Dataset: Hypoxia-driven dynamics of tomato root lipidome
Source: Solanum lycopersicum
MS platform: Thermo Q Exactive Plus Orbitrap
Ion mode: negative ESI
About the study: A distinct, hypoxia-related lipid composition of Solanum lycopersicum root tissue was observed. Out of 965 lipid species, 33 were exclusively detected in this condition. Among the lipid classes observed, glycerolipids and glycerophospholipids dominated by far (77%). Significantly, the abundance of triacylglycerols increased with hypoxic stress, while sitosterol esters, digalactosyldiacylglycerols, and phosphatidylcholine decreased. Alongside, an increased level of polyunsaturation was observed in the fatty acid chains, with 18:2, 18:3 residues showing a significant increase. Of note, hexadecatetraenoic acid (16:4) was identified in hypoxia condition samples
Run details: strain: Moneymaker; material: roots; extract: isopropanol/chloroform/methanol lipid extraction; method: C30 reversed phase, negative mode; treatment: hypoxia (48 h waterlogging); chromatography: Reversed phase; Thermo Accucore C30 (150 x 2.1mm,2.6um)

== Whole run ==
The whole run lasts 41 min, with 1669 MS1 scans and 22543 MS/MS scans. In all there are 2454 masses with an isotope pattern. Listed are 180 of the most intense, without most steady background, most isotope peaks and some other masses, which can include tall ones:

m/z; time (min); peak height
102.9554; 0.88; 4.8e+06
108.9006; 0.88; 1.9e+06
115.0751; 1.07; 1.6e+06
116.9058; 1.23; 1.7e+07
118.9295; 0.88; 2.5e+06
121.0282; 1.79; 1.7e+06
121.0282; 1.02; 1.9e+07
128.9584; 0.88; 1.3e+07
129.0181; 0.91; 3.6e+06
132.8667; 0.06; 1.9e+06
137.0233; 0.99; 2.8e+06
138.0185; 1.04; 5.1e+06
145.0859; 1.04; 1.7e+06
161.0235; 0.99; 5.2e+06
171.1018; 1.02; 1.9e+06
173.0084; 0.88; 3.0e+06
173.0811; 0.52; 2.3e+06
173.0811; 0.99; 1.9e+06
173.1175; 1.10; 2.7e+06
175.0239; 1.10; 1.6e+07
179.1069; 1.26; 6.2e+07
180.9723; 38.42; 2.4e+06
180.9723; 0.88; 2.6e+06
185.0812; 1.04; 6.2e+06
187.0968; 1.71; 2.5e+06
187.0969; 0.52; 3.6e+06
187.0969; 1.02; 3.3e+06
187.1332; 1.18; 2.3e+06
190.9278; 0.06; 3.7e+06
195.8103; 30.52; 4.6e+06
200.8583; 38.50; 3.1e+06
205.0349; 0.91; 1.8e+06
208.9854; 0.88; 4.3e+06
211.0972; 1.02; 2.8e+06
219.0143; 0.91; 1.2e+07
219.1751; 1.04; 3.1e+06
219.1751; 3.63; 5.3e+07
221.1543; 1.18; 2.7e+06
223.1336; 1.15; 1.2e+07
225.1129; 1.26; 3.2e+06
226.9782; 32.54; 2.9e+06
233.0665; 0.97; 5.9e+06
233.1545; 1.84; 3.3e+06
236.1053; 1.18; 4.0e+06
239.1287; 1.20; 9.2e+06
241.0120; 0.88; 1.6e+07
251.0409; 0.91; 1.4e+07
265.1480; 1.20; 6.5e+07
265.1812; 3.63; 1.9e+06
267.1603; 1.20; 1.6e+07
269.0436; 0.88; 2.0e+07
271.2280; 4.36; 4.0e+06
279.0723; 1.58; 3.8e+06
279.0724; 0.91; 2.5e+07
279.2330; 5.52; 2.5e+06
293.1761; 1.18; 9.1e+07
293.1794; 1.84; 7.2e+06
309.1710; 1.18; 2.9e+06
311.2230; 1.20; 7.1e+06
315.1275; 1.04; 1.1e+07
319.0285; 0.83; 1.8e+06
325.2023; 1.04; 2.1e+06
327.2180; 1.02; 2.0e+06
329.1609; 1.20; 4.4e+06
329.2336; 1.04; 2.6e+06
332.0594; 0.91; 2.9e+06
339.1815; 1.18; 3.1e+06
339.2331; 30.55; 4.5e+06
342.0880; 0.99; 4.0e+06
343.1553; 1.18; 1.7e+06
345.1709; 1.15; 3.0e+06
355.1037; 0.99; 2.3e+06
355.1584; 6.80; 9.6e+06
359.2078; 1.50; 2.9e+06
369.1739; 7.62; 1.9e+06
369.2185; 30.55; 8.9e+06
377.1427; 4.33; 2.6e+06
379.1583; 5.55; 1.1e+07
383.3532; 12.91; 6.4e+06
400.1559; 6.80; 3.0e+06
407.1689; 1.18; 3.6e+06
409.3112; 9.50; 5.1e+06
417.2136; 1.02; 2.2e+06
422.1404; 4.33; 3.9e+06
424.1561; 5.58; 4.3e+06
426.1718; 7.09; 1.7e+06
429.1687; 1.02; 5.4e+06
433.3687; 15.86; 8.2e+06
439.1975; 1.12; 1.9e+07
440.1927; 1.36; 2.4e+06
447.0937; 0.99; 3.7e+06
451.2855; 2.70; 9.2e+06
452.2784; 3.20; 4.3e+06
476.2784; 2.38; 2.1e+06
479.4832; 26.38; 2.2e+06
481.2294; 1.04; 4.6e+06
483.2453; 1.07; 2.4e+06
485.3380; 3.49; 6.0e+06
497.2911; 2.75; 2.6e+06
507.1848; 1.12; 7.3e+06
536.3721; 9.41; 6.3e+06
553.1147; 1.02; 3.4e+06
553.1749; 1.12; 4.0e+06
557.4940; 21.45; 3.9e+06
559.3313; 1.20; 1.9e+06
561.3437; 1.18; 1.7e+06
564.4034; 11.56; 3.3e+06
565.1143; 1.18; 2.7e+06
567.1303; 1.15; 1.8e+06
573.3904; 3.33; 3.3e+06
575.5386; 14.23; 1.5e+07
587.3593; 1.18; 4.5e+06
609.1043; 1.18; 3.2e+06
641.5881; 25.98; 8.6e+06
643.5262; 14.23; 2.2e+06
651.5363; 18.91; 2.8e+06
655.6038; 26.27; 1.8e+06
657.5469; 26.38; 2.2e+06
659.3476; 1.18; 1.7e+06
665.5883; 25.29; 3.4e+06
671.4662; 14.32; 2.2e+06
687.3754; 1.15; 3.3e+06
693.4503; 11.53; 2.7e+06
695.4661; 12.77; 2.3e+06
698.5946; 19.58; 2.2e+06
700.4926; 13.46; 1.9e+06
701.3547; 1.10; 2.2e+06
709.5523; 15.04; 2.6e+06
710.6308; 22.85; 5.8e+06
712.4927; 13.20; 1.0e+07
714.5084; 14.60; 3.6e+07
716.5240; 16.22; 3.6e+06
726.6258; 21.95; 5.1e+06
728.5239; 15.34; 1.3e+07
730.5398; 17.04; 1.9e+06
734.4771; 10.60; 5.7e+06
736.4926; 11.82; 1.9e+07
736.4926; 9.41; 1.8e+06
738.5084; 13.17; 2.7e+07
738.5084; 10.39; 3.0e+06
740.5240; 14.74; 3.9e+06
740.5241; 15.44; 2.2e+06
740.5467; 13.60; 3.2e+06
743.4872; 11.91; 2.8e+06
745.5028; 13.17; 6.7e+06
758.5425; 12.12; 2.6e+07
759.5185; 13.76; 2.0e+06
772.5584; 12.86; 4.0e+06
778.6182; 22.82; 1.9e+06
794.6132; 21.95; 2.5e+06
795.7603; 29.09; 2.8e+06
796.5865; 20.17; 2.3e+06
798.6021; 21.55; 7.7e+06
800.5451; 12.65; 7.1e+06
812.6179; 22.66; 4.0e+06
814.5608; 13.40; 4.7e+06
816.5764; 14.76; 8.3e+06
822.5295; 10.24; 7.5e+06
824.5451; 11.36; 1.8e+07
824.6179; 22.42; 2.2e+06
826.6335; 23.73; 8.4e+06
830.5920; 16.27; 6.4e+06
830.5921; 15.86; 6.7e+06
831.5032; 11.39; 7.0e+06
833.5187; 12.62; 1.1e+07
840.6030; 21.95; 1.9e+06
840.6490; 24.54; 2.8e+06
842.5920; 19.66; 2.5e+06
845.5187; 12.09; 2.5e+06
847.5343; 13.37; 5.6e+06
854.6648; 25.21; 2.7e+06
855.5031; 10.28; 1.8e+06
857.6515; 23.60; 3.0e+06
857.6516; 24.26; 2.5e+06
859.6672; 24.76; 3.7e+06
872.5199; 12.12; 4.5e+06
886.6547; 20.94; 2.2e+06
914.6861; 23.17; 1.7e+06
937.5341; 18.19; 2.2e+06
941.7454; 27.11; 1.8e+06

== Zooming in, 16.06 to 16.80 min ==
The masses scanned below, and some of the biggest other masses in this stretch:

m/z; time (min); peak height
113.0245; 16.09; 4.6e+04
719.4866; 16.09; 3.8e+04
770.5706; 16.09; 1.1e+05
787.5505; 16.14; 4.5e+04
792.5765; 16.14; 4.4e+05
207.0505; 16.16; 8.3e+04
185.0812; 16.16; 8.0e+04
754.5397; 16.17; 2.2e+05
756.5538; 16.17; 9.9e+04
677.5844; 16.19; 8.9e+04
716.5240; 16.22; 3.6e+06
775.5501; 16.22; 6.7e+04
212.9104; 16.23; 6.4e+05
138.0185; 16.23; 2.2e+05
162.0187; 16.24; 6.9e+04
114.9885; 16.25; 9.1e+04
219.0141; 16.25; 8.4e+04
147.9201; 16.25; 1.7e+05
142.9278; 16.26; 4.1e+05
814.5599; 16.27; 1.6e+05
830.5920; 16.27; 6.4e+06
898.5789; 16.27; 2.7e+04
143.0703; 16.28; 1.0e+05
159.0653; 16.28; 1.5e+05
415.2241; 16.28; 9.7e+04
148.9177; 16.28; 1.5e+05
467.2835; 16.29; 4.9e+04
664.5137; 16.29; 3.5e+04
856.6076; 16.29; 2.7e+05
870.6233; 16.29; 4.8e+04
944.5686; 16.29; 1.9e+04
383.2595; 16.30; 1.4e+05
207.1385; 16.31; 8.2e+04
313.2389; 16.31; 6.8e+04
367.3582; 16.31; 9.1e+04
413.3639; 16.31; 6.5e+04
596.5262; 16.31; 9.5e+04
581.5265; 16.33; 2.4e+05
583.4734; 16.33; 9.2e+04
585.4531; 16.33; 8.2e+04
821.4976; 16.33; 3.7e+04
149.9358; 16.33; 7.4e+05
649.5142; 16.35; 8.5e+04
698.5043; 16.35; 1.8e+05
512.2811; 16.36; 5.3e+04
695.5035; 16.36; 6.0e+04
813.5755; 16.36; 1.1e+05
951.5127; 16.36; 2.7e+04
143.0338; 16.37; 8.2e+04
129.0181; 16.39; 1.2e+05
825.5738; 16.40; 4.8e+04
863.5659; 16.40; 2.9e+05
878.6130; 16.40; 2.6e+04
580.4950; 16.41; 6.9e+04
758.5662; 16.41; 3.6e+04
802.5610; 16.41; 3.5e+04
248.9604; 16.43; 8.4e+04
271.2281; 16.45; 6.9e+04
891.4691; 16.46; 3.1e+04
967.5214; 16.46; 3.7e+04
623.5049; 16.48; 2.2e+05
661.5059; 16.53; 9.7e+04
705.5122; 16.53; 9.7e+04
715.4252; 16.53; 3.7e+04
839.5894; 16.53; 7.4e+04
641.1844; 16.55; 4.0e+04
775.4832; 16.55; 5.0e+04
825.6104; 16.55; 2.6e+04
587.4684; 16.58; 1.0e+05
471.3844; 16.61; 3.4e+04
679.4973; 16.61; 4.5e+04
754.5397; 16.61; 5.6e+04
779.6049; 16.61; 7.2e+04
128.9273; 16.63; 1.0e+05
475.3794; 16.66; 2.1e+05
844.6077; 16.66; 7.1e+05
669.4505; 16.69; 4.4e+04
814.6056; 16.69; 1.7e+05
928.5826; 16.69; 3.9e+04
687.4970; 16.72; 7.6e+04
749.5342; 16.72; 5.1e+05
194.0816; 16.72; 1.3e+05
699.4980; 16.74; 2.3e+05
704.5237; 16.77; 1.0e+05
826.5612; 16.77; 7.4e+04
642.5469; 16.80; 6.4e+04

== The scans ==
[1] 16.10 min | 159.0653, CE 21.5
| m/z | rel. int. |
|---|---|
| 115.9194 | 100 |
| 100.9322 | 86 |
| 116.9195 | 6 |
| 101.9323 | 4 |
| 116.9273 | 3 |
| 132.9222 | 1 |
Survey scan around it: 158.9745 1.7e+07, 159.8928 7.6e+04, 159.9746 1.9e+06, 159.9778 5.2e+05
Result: Likely inorganic or metal-containing ion. The spectrum may be mixed.

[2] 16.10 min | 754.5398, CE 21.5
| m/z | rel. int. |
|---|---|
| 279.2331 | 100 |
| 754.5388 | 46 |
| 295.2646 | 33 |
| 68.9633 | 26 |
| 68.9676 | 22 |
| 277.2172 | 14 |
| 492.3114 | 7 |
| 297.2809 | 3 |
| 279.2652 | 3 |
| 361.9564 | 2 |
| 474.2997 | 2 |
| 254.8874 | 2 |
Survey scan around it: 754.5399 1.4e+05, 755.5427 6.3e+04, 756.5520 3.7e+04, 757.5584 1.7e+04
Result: Ion C42H77NO8P-, likely [M-H]- of C42H78NO8P; structure open. Class: Glycerophospholipids.
Fragment ions: 754.5388 precursor; 295.2646 C19H35O2-; 279.2331 C18H31O2-; 277.2172 C18H29O2-

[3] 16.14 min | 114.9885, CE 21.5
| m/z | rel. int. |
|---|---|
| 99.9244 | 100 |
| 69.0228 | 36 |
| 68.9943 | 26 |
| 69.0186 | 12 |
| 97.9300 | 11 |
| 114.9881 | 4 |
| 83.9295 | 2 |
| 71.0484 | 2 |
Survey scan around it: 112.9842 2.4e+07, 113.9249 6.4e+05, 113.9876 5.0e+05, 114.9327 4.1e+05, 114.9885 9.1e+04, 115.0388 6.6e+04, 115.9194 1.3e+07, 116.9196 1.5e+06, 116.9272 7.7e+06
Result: Likely inorganic or metal-containing ion. A better scan would help confirm this. The spectrum may be mixed.

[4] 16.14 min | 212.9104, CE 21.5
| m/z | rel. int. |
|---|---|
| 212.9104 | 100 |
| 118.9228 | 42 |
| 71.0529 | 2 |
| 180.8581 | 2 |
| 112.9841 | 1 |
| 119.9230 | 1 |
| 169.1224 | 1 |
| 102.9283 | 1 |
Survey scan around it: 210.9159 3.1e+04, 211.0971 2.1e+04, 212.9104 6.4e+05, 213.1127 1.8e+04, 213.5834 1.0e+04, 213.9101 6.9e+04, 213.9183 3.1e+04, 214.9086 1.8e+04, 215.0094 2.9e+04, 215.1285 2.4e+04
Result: Likely inorganic or metal-containing ion.

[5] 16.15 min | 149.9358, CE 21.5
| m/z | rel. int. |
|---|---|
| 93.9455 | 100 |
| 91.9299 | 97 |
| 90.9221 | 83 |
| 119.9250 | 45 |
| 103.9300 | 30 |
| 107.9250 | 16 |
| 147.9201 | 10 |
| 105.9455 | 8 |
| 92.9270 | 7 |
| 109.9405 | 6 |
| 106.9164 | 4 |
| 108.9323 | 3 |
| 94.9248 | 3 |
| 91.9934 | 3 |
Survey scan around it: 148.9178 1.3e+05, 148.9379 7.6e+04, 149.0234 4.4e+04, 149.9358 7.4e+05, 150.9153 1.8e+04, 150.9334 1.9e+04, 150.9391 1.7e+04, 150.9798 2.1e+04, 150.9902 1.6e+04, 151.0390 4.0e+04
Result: Likely inorganic or metal-containing ion.

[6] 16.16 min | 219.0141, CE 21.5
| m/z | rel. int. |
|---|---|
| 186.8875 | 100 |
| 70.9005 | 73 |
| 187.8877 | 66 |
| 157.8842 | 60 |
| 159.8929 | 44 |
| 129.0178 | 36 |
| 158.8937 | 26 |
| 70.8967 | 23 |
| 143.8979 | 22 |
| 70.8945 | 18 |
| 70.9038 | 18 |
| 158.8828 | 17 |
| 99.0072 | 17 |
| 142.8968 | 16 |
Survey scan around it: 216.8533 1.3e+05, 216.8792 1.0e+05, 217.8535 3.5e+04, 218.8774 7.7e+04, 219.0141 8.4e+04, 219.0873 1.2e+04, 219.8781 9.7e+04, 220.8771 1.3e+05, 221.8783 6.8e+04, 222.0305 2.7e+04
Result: Likely inorganic or metal-containing ion. The spectrum may be mixed.

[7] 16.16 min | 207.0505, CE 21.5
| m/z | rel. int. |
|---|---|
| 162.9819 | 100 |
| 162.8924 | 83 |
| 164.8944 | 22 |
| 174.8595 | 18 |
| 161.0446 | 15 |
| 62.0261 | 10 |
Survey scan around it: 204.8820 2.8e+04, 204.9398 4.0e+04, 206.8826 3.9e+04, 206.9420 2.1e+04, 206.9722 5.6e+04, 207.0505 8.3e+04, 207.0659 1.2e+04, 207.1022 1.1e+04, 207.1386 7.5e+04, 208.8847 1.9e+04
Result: Likely inorganic or metal-containing ion. The spectrum may be mixed.

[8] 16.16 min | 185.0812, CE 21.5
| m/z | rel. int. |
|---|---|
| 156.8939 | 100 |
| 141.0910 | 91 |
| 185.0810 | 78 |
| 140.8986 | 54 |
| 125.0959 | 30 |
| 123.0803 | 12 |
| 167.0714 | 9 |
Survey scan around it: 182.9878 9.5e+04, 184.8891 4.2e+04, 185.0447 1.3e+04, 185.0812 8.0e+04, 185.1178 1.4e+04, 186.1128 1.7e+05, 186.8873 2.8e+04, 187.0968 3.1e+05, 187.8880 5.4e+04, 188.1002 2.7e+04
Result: Neutral losses: CO2 to 141.0910. No formula scored well. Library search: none.

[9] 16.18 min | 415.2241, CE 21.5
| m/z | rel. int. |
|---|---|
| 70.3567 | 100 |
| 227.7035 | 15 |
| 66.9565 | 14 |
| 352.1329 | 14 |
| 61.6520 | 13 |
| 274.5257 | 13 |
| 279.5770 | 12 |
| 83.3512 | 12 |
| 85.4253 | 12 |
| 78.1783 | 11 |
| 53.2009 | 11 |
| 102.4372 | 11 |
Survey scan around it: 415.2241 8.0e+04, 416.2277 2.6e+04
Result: Tentative composition C23H31N2O5-. Another ion of the same compound would help confirm this. Some main peaks are unassigned, so the spectrum may be mixed.

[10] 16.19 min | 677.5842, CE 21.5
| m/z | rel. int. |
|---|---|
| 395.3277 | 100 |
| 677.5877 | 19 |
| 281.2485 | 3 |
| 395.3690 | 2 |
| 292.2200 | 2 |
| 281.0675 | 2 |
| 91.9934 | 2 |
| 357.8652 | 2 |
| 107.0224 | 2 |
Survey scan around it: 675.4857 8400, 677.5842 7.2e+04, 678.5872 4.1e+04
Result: Tentative composition C41H77N2O5-. Class: Carboxylic acids and derivatives.
Fragment ions: 677.5877 precursor; 395.3277 C23H43N2O3-
Candidates for C41H78N2O5 [M-H]-, with the chance of each: 0.22 CCCCCCCCC=CCCCCCCCC(=O)OC(CCCCCCCCC)CCCCCCCC(=O)NC(CCCN)C(=O)O; 0.78 not listed

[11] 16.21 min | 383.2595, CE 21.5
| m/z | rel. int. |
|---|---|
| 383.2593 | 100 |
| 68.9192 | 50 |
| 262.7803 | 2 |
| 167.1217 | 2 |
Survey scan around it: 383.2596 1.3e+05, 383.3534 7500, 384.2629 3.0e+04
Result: Tentative composition C25H35O3-.

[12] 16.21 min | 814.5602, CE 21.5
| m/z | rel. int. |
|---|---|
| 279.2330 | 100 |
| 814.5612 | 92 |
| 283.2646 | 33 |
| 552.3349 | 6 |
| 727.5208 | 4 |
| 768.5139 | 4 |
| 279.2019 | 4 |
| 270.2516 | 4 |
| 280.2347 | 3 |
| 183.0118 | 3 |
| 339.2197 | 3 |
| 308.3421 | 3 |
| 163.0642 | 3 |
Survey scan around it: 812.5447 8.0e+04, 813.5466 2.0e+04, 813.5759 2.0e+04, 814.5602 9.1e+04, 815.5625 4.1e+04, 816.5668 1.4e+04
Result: Tentative composition C42H82NNaO10P-. Another ion of the same compound would help confirm this.
Fragment ions: 814.5612 precursor; 768.5139 C40H76NNaO9P- (loss of C2H6O); 283.2646 C18H35O2-; 279.2330 C18H31O2-

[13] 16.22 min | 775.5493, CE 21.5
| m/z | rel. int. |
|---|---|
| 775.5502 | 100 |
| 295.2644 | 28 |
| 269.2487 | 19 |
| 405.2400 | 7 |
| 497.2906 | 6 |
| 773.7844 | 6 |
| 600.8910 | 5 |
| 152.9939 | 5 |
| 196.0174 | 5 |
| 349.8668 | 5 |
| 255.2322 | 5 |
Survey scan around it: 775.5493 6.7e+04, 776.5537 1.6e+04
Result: Ion C42H80O10P-, likely [M-H]- of C42H81O10P; structure open.
Fragment ions: 775.5502 precursor; 405.2400 C20H38O6P-; 295.2644 C19H35O2-; 269.2487 C17H33O2-; 255.2322 C16H31O2-

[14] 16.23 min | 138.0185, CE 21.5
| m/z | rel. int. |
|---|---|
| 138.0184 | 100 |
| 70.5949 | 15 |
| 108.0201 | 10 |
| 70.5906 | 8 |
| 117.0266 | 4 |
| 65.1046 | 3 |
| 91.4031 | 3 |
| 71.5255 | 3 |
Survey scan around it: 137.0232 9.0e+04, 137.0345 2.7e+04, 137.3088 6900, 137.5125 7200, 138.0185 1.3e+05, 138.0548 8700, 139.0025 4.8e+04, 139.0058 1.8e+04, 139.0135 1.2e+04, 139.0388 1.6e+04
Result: Likely inorganic or metal-containing ion. A better scan would help confirm this.

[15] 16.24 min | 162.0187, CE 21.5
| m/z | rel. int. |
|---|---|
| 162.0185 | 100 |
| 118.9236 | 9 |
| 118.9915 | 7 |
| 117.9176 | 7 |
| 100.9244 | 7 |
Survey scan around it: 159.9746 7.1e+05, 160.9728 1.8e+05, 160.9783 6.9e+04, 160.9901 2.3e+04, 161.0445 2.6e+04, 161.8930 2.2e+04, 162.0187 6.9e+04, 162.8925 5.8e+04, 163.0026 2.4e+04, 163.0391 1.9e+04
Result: Likely inorganic or metal-containing ion.

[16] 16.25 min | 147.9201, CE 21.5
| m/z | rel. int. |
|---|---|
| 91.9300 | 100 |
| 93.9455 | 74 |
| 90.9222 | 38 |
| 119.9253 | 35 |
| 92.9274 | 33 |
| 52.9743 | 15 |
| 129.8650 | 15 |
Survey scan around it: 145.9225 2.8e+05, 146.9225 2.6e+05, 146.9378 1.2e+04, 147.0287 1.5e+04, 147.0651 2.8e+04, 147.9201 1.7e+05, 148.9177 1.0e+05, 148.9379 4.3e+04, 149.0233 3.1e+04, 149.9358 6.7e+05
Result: Likely inorganic or metal-containing ion.

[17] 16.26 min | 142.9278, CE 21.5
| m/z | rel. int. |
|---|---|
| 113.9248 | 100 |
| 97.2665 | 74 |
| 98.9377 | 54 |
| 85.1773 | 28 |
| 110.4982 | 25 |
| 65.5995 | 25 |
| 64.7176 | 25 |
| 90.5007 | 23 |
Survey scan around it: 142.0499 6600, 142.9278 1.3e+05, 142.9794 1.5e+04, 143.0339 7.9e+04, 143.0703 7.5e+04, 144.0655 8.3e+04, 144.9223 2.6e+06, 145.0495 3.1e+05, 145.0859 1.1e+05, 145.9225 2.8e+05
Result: Likely inorganic or metal-containing ion. A better scan would help confirm this. The spectrum may be mixed.

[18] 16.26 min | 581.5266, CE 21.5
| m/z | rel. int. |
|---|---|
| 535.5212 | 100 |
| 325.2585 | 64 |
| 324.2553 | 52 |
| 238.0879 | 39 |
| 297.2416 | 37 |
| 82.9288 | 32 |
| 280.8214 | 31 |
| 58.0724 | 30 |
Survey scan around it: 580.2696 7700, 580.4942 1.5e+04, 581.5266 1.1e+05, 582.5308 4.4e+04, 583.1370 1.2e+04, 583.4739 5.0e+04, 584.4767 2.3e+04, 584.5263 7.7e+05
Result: Tentative composition C35H69N2O4-.

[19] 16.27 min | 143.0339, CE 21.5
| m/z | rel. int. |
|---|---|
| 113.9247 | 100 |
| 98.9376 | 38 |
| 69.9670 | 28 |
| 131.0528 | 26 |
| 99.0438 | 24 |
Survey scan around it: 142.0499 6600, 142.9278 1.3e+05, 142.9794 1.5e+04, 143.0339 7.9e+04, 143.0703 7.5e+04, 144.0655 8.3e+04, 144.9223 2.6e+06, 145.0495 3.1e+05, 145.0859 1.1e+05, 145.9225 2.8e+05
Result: Likely inorganic or metal-containing ion. A better scan would help confirm this. The spectrum may be mixed.

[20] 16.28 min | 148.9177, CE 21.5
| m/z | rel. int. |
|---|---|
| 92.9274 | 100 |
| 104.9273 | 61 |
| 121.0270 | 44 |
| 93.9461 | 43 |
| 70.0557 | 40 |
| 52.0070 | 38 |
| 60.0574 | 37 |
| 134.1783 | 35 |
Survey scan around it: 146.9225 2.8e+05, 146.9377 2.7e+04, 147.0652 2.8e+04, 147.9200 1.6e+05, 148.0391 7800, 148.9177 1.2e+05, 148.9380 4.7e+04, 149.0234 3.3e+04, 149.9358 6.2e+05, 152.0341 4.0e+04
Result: Likely inorganic or metal-containing ion. A better scan would help confirm this.

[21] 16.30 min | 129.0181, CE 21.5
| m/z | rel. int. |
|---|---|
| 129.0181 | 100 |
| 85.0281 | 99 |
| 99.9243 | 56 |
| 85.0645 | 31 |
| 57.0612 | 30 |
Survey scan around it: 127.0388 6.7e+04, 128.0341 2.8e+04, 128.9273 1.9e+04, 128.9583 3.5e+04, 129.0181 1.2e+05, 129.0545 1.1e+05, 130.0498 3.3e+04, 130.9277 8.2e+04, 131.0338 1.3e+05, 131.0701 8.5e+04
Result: Likely inorganic or metal-containing ion. A better scan would help confirm this. The spectrum may be mixed.

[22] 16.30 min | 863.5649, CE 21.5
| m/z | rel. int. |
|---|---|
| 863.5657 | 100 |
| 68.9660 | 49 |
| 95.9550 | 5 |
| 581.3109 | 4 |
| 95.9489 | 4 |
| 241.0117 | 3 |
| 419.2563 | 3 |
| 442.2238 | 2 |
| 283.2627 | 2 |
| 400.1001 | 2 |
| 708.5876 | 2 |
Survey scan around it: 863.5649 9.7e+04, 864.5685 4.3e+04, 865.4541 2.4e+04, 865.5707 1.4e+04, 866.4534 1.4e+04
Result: Tentative composition C45H84O13P-. A better scan would help confirm this.

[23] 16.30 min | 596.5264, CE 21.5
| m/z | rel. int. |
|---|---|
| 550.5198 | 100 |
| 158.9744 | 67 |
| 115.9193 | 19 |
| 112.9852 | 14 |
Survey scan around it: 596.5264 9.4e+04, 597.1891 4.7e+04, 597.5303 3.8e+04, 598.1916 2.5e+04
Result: Composition C36H70NO5-; not identified further. Some main peaks are unassigned, so the spectrum may be mixed.

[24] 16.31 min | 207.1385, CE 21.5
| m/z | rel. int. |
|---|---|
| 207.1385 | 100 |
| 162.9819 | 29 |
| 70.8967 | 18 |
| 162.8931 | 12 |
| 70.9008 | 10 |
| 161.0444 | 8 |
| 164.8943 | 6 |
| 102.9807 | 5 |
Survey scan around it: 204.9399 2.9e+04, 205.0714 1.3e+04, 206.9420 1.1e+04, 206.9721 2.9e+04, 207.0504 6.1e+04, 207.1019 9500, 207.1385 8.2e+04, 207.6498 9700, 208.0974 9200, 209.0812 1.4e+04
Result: Likely inorganic or metal-containing ion. The spectrum may be mixed.

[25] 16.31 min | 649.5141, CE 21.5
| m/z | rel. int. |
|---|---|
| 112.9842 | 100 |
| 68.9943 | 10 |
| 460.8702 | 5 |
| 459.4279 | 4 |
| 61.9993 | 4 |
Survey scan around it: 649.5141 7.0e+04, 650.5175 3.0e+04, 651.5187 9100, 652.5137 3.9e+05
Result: Likely inorganic or metal-containing ion.

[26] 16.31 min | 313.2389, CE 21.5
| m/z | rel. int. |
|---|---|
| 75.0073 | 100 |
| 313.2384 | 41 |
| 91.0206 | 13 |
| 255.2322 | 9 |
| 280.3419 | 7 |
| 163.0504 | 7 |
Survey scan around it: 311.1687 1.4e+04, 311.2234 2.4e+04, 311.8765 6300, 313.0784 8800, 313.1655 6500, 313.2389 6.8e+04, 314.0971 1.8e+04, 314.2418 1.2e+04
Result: Tentative composition C18H33O4-.

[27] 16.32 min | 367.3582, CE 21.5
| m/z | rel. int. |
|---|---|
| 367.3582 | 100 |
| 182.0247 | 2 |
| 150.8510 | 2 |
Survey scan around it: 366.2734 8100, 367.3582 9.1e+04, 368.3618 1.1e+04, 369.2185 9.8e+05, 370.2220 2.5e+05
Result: Composition C24H47O2-; not identified further. Possibly formed in the source.

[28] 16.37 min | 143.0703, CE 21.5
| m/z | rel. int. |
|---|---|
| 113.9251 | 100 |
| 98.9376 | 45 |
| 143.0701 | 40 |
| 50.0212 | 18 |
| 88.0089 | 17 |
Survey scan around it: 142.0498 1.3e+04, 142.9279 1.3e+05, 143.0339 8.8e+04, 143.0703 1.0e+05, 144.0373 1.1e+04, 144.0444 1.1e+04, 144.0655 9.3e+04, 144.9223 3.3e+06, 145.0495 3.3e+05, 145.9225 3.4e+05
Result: Likely inorganic or metal-containing ion. A better scan would help confirm this. The spectrum may be mixed.

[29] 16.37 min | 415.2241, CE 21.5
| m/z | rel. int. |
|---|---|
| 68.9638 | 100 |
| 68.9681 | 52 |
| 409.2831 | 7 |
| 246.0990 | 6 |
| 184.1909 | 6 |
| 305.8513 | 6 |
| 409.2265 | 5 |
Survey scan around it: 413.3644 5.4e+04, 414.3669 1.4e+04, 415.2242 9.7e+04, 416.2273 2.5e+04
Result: Tentative composition C23H31N2O5-. Another ion of the same compound would help confirm this. Some main peaks are unassigned, so the spectrum may be mixed.

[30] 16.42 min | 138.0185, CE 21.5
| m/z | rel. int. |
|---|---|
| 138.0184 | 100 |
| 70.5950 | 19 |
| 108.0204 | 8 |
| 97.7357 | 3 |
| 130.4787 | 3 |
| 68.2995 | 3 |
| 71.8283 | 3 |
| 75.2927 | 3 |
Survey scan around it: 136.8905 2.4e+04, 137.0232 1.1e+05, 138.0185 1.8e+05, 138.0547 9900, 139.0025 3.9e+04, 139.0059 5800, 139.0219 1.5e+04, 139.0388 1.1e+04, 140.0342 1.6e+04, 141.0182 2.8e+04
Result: Likely inorganic or metal-containing ion. A better scan would help confirm this.

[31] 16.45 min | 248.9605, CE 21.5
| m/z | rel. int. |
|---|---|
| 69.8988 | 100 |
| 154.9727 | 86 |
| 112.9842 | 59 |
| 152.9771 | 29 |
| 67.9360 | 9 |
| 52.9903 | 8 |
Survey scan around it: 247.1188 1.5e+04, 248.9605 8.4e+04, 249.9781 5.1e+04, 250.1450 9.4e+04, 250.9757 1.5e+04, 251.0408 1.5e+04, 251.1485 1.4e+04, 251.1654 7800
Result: Likely inorganic or metal-containing ion.

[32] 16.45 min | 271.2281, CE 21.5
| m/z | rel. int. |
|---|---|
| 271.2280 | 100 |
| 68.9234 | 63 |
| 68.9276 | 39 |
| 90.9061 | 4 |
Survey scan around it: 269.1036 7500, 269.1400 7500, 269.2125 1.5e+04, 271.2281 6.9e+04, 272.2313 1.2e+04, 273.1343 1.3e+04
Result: Tentative composition C16H31O3-.

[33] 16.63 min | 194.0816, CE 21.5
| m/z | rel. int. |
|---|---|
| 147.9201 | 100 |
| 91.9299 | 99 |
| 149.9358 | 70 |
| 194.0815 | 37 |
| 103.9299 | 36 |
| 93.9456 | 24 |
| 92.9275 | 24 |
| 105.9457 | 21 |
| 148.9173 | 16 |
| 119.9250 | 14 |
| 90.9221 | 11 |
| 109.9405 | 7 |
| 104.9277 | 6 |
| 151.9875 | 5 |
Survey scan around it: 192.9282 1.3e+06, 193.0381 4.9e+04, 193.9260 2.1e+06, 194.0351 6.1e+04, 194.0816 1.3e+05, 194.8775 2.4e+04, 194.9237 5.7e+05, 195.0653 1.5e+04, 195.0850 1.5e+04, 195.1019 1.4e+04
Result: Likely inorganic or metal-containing ion. The spectrum may be mixed.

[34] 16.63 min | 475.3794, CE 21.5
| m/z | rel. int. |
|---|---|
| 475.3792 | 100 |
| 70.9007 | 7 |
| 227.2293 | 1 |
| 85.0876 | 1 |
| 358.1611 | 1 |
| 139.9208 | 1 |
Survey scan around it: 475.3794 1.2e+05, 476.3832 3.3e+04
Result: Tentative composition C30H51O4-.

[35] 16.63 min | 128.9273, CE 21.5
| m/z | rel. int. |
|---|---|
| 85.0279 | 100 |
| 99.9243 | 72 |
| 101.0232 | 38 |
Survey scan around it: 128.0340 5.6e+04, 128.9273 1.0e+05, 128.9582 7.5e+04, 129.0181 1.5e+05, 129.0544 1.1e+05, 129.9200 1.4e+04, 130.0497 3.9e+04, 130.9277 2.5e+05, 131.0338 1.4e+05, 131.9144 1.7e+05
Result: Likely inorganic or metal-containing ion. A better scan would help confirm this. The spectrum may be mixed.

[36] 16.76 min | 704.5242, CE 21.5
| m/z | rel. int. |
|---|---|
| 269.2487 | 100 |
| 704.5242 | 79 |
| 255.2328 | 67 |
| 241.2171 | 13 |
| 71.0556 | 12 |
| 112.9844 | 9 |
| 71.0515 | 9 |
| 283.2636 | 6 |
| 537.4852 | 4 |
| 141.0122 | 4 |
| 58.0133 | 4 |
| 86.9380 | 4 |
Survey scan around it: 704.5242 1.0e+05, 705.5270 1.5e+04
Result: [M-H]- of PE 33:0, C38H76NO8P.
Fragment ions: 704.5242 precursor; 283.2636 C18H35O2-; 269.2487 C17H33O2-; 255.2328 C16H31O2-; 241.2171 C15H29O2-

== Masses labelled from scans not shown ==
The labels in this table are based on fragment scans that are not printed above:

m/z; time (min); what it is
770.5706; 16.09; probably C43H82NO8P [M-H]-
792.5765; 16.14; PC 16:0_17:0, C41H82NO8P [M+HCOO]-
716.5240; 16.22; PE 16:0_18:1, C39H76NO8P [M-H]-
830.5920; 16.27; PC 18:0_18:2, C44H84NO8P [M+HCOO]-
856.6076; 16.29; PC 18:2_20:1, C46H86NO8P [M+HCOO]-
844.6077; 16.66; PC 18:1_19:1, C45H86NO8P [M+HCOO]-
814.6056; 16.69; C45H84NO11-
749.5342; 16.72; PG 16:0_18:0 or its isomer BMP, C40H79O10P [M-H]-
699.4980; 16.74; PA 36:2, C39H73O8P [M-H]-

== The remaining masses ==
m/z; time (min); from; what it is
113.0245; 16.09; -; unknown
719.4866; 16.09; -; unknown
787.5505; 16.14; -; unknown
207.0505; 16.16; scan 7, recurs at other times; probably an inorganic or metal-containing ion (perhaps background, or a peak's tail)
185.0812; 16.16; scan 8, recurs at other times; unknown (perhaps background, or a peak's tail)
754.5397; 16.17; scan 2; probably C42H78NO8P [M-H]-
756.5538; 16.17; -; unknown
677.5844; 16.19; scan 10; tentatively C41H77N2O5-
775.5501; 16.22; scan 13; probably C42H81O10P [M-H]-
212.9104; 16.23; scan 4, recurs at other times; probably an inorganic or metal-containing ion (perhaps background, or a peak's tail)
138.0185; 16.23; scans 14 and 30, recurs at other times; probably an inorganic or metal-containing ion (perhaps background, or a peak's tail)
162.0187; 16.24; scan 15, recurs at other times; probably an inorganic or metal-containing ion (perhaps background, or a peak's tail)
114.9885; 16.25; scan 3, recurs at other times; probably an inorganic or metal-containing ion (perhaps background, or a peak's tail)
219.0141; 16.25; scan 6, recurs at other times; probably an inorganic or metal-containing ion (perhaps background, or a peak's tail)
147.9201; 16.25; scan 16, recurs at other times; probably an inorganic or metal-containing ion (perhaps background, or a peak's tail)
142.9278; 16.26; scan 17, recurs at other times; probably an inorganic or metal-containing ion (perhaps background, or a peak's tail)
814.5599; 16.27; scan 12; tentatively C42H82NNaO10P-
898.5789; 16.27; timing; probably [M+HCOO+HCOONa]- of the molecule that gives 830.5920 (PC 18:0_18:2)
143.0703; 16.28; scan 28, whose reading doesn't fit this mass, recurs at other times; unknown (perhaps background, or a peak's tail)
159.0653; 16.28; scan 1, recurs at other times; probably an inorganic or metal-containing ion (perhaps background, or a peak's tail)
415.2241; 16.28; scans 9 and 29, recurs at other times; tentatively C23H31N2O5- (the spectrum may be mixed) (perhaps background, or a peak's tail)
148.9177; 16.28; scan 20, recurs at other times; probably an inorganic or metal-containing ion (perhaps background, or a peak's tail)
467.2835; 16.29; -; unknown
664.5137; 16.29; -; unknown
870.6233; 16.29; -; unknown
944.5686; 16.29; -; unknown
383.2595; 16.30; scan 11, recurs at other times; tentatively C25H35O3- (perhaps background, or a peak's tail)
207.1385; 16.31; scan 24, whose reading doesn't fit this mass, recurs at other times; unknown (perhaps background, or a peak's tail)
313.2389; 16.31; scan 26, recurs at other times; tentatively C18H33O4- (perhaps background, or a peak's tail)
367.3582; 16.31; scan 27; probably C24H47O2-
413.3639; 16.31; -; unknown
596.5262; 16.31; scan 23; probably C36H70NO5- (the spectrum may be mixed)
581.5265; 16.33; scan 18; tentatively C35H69N2O4-
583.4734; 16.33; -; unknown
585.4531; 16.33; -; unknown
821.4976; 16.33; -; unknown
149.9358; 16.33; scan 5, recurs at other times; probably an inorganic or metal-containing ion (perhaps background, or a peak's tail)
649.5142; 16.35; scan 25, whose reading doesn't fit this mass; unknown
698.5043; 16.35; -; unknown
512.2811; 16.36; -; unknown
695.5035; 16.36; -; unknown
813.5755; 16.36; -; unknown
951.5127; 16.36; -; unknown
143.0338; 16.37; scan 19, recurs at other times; probably an inorganic or metal-containing ion (perhaps background, or a peak's tail)
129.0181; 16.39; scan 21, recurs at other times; probably an inorganic or metal-containing ion (perhaps background, or a peak's tail)
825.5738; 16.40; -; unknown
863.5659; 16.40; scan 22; tentatively C45H84O13P-
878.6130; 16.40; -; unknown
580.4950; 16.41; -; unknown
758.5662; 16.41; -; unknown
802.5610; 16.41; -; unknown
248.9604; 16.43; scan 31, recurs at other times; probably an inorganic or metal-containing ion (perhaps background, or a peak's tail)
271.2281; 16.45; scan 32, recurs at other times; tentatively C16H31O3- (perhaps background, or a peak's tail)
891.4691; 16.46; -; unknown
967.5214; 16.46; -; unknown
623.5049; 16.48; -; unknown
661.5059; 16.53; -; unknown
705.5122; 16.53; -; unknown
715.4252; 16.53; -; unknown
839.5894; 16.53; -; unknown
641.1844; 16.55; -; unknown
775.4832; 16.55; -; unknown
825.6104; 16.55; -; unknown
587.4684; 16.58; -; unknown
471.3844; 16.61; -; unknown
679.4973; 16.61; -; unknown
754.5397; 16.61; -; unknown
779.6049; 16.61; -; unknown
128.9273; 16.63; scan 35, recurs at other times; probably an inorganic or metal-containing ion (perhaps background, or a peak's tail)
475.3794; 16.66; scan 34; tentatively C30H51O4-
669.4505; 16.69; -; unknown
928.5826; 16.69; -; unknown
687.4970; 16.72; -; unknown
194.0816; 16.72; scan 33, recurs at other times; probably an inorganic or metal-containing ion (perhaps background, or a peak's tail)
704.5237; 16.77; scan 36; PE 33:0, C38H76NO8P [M-H]-
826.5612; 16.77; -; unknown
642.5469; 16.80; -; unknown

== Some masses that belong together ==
- At 16.27 min, 2 masses probably come from one molecule, PC 18:0_18:2 (C44H84NO8P): 830.5920 [M+HCOO]- and 898.5789 [M+HCOO+HCOONa]-.